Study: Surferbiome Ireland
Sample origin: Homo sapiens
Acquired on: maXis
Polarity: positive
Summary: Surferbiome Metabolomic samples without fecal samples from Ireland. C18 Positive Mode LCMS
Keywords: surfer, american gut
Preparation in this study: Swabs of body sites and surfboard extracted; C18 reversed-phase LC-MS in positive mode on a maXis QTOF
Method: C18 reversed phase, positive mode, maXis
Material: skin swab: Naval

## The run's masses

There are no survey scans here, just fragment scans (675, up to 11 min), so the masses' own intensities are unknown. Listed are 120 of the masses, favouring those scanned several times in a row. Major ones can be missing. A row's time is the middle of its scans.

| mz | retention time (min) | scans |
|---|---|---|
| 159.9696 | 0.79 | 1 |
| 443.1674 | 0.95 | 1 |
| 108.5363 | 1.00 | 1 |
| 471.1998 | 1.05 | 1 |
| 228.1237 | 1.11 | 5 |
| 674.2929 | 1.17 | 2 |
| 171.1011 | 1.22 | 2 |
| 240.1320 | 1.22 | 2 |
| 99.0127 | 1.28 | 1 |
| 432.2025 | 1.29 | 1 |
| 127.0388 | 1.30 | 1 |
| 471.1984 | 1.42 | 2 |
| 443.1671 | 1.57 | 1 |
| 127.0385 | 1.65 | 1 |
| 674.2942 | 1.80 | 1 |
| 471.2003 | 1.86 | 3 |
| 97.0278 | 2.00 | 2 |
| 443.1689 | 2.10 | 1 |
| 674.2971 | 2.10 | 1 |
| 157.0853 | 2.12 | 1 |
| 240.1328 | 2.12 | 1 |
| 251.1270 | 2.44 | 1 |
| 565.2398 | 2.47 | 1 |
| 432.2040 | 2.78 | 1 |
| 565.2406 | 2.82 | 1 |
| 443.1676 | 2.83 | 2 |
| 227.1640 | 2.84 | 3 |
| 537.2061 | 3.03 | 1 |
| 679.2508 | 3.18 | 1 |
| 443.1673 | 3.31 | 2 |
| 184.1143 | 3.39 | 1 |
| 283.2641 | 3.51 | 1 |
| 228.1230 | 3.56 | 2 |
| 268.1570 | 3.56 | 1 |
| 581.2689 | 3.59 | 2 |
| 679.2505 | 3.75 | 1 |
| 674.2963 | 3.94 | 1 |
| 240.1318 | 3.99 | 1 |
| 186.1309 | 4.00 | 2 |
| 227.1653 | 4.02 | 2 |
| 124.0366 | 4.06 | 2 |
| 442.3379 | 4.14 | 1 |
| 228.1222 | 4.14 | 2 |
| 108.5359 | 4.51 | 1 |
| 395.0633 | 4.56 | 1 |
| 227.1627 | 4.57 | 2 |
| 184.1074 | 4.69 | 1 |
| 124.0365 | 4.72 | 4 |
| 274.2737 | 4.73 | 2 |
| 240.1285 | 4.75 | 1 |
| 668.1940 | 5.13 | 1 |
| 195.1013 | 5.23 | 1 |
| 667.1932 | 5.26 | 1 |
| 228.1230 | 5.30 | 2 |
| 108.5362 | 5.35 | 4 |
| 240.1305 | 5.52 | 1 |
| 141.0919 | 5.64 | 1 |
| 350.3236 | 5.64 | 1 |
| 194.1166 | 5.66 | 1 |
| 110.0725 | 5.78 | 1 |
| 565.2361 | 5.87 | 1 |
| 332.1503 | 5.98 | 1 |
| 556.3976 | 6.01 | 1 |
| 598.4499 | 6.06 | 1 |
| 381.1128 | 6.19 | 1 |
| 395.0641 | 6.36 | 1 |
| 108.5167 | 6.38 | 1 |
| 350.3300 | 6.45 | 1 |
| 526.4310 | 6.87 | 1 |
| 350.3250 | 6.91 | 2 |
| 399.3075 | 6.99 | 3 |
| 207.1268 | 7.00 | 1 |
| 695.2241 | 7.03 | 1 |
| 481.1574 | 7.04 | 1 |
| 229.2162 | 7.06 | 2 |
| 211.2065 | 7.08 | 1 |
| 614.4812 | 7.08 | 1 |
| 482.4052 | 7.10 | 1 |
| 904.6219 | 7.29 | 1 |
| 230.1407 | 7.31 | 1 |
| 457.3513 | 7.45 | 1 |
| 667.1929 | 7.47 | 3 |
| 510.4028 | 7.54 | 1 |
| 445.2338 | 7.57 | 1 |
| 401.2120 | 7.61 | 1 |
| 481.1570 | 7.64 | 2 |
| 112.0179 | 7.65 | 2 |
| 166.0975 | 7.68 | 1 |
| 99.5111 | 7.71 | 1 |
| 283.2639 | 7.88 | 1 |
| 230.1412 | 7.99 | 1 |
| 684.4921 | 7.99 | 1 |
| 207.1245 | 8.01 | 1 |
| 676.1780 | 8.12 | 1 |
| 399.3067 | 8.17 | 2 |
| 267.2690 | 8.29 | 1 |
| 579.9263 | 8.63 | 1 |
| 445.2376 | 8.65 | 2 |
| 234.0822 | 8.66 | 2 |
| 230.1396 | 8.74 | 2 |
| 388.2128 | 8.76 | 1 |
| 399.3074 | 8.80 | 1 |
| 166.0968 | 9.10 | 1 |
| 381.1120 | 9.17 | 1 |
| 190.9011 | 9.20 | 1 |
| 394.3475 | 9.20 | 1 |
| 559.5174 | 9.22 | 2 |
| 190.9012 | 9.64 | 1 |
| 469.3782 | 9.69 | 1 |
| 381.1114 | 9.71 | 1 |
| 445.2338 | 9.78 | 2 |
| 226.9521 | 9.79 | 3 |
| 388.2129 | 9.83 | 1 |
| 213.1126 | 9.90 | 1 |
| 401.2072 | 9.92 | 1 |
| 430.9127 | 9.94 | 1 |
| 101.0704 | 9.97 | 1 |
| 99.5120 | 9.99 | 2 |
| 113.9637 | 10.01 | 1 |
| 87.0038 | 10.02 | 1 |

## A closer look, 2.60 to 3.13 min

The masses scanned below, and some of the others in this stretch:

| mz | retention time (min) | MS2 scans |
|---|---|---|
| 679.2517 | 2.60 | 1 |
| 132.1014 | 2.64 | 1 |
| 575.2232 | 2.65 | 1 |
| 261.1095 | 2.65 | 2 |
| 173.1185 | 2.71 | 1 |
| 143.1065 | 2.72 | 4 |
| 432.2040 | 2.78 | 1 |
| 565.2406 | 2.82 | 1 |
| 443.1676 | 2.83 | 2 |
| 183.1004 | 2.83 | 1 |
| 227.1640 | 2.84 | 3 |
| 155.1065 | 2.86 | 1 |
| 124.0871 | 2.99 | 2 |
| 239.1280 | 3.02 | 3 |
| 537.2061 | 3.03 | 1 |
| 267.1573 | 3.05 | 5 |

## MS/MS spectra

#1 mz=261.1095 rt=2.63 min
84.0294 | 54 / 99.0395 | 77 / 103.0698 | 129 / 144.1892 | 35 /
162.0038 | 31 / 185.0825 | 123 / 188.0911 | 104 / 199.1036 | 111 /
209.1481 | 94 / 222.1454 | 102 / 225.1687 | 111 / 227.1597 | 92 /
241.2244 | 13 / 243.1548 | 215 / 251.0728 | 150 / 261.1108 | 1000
Ion formula probably C13H18NaO4+. Another ion of the same compound would help confirm this.

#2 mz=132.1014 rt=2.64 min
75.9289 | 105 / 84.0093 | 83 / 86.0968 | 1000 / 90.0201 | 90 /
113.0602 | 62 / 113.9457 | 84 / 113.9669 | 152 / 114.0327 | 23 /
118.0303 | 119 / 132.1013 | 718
[M+H]+ of C6H13NO2; a weak lead is Leucine, CC(C)CC(N)C(=O)O or something close to it. (p = 0.51) Class: Carboxylic acids and derivatives. This scan alone may not settle the call.

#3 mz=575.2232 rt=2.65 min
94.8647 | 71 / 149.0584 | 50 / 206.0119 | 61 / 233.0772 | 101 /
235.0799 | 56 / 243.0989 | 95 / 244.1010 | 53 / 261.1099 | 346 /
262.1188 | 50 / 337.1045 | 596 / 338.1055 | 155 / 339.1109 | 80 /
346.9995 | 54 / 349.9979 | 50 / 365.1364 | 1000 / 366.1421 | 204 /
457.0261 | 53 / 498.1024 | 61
Assigned ions: 337.1045 C18H18NaO5+, 261.1099 C13H18NaO4+, 243.0989 C13H16NaO3+, 233.0772 C11H14NaO4+. C31H36NaO9+; most likely C31H36O9 as [M+Na]+. No structure assigned. (p = 0.75)

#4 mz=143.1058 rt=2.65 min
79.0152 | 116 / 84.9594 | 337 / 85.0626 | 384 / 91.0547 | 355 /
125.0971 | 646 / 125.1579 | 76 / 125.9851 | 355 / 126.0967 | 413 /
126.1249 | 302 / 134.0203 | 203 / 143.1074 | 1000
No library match. No formula scored well. By mass alone: 125.0971 C8H13O+.

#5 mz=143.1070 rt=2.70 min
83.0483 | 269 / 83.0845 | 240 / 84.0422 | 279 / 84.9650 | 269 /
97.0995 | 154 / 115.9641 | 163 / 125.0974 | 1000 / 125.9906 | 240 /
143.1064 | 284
Ion formula C8H15O2+; adduct and structure open. This scan alone may not settle the call.

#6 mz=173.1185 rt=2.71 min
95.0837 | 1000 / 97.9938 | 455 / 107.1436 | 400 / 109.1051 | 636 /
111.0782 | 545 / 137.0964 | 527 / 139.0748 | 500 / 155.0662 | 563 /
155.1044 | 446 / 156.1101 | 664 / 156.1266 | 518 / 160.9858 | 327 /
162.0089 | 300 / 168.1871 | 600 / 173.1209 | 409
Assigned product ions: 139.0748 C8H11O2+, 137.0964 C9H13O+. Ion formula probably C9H17O3+. Some main peaks are unassigned, so the spectrum may be mixed.

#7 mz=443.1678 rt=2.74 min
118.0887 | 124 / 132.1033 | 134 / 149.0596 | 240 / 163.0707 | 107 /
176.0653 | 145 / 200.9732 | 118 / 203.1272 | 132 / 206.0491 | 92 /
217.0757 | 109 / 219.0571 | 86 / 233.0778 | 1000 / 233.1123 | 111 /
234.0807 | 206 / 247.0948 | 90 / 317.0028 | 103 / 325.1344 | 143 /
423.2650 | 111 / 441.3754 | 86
Ion formula probably C22H28NaO8+. This scan alone may not settle the call.

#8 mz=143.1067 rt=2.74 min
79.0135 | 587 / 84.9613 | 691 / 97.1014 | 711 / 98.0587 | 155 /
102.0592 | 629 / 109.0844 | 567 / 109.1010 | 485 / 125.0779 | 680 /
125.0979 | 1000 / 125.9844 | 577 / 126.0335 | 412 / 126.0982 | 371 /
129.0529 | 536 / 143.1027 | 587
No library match. No formula scored well. Losses from the precursor: CH2O2 to 97.1014. By mass alone: 109.1010 C8H13+, 97.1014 C7H13+.

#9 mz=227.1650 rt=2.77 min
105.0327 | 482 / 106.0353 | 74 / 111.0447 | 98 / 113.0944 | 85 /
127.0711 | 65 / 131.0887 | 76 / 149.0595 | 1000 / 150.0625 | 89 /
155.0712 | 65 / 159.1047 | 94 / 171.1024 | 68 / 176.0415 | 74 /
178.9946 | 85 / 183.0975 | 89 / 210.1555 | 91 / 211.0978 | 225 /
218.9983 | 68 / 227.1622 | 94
Ion formula C13H23O3+; adduct and structure open. This scan alone may not settle the call. Some main peaks are unassigned, so the spectrum may be mixed.

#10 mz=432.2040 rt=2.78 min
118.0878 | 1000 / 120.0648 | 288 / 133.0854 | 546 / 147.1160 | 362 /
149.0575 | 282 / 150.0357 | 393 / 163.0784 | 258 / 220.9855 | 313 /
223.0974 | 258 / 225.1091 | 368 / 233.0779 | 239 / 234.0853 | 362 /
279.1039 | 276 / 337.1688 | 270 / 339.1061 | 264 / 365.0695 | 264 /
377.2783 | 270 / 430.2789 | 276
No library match. No formula scored well. By mass alone: 147.1160 C11H15+, 120.0648 C4H10NO3+.

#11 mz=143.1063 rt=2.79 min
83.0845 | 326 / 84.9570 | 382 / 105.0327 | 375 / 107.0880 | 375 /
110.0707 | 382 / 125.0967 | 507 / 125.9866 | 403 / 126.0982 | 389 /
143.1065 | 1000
Fragments: 125.0967 C8H13O+, 83.0845 C6H11+. C8H15O2+; most likely C8H14O2 as [M+H]+. No structure assigned.

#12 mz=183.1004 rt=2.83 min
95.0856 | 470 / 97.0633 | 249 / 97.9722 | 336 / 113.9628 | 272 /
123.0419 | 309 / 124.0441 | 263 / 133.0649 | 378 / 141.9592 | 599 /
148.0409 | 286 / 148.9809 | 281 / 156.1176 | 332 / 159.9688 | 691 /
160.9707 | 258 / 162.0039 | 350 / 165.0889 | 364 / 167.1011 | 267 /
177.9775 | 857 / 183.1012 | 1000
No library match. No formula scored well. Losses from the precursor: H2O to 165.0889. By mass alone: 95.0856 C7H11+.

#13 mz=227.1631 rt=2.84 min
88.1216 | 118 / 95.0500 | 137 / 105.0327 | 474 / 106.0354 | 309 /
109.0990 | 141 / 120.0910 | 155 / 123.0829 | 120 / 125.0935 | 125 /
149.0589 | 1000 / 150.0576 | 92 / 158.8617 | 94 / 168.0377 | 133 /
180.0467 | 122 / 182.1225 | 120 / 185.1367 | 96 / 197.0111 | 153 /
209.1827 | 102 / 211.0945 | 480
Ion formula probably C13H23O3+. This scan alone may not settle the call. Some main peaks are unassigned, so the spectrum may be mixed.

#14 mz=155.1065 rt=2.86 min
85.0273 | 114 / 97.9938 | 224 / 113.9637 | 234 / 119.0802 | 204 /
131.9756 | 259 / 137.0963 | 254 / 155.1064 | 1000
Ion formula probably C9H15O2+.

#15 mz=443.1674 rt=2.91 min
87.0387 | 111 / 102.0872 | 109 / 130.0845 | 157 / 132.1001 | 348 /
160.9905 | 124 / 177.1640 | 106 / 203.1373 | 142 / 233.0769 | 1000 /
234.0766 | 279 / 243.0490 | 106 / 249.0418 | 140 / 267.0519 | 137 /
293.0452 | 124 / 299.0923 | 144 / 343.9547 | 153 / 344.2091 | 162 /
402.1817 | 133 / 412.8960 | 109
Ion formula probably C22H28NaO8+. This scan alone may not settle the call.

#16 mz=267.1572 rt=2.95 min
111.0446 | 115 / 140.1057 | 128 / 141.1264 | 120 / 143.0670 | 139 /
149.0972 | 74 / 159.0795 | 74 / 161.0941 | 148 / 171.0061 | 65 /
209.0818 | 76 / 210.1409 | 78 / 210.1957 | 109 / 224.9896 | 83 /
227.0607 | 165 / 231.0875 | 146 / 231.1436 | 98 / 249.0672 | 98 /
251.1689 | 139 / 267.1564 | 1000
Ion formula C13H24NaO4+; adduct and structure open. This scan alone may not settle the call.

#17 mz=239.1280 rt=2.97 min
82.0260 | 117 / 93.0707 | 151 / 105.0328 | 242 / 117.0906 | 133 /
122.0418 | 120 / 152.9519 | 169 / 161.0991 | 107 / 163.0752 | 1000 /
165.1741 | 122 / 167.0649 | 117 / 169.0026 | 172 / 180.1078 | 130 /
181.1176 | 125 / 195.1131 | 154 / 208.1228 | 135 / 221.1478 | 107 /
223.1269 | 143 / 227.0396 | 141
Fragments: 163.0752 C10H11O2+, 117.0906 C6H13O2+, 105.0328 C7H5O+, 93.0707 C7H9+. C13H19O4+; most likely C13H18O4 as [M+H]+. No structure assigned.

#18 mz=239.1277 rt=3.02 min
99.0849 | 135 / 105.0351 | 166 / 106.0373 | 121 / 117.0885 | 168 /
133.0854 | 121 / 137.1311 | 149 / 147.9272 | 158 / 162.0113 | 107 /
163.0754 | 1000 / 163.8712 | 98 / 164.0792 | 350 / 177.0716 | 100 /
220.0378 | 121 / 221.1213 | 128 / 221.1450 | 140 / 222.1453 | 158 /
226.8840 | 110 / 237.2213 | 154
Assigned product ions: 163.0754 C10H11O2+, 133.0854 C6H13O3+. C13H19O4+; most likely C13H18O4 as [M+H]+. No structure assigned. Some main peaks are unassigned, so the spectrum may be mixed.

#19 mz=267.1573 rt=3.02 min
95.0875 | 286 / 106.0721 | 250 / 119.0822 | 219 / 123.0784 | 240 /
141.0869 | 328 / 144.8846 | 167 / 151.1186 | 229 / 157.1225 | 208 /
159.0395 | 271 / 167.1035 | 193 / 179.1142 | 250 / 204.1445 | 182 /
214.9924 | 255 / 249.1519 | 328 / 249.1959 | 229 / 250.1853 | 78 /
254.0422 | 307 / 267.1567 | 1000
Ion formula C13H24NaO4+; adduct and structure open. This scan alone may not settle the call. Some main peaks are unassigned, so the spectrum may be mixed.

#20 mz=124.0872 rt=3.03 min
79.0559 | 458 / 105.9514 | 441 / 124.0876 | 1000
Ion formula C6H10N3+; adduct and structure open. This scan alone may not settle the call.

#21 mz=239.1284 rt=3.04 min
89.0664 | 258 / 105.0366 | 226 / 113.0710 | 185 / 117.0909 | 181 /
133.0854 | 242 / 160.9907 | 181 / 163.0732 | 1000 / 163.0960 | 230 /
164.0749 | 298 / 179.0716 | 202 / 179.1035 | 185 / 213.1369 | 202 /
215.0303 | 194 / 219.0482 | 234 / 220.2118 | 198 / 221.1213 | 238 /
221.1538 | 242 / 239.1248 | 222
C13H19O4+; most likely C13H18O4 as [M+H]+. No structure assigned. Some main peaks are unassigned, so the spectrum may be mixed.

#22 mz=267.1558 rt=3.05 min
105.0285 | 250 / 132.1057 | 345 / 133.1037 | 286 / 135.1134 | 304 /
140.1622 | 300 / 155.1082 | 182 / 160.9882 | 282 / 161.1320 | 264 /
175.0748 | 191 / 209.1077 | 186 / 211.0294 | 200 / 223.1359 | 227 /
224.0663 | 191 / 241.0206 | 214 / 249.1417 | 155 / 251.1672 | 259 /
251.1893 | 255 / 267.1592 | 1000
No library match. No formula scored well. Losses from the precursor: C5H8O4 to 135.1134.

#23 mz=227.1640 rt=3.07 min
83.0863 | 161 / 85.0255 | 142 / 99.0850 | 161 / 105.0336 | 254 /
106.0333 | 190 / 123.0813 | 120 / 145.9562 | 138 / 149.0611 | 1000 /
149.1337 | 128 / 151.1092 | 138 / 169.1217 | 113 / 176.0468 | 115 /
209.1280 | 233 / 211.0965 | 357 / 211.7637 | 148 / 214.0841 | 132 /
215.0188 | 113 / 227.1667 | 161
Fragments: 105.0336 C7H5O+, 83.0863 C6H11+. Ion formula probably C13H23O3+. Some main peaks are unassigned, so the spectrum may be mixed.

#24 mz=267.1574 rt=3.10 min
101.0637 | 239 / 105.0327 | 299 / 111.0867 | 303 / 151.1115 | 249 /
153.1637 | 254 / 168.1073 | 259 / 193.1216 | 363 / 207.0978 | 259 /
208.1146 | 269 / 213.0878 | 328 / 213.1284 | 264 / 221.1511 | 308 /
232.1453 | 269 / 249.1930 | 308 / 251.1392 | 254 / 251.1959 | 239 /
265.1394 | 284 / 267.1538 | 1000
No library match. No formula scored well. Losses from the precursor: CH2O2 to 221.1511. By mass alone: 153.1637 C11H21+.

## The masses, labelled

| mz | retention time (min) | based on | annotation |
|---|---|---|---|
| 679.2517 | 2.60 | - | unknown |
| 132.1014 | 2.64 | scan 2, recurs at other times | tentatively Leucine or an isomer, C6H13NO2 [M+H]+ (perhaps background, or a peak's tail) |
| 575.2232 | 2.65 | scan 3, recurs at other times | probably C31H36O9 [M+Na]+ (perhaps background, or a peak's tail) |
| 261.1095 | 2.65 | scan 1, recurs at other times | tentatively C13H18NaO4+ (perhaps background, or a peak's tail) |
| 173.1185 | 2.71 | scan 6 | tentatively C9H17O3+ (the spectrum may be mixed) |
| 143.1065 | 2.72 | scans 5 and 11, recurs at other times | probably C8H14O2 [M+H]+ (perhaps background, or a peak's tail) |
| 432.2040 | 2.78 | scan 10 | unknown |
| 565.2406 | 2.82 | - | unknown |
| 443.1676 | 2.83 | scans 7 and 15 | tentatively C22H28NaO8+ |
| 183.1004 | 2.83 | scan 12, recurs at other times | unknown (perhaps background, or a peak's tail) |
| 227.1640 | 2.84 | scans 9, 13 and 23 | probably C13H23O3+ (the spectrum may be mixed) |
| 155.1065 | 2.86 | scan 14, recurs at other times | tentatively C9H15O2+ (perhaps background, or a peak's tail) |
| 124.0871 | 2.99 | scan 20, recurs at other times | probably C6H10N3+ (perhaps background, or a peak's tail) |
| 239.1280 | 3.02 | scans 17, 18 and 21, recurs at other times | probably C13H18O4 [M+H]+ (perhaps background, or a peak's tail) |
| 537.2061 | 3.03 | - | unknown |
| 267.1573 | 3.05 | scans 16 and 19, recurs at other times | probably C13H24NaO4+ (perhaps background, or a peak's tail) |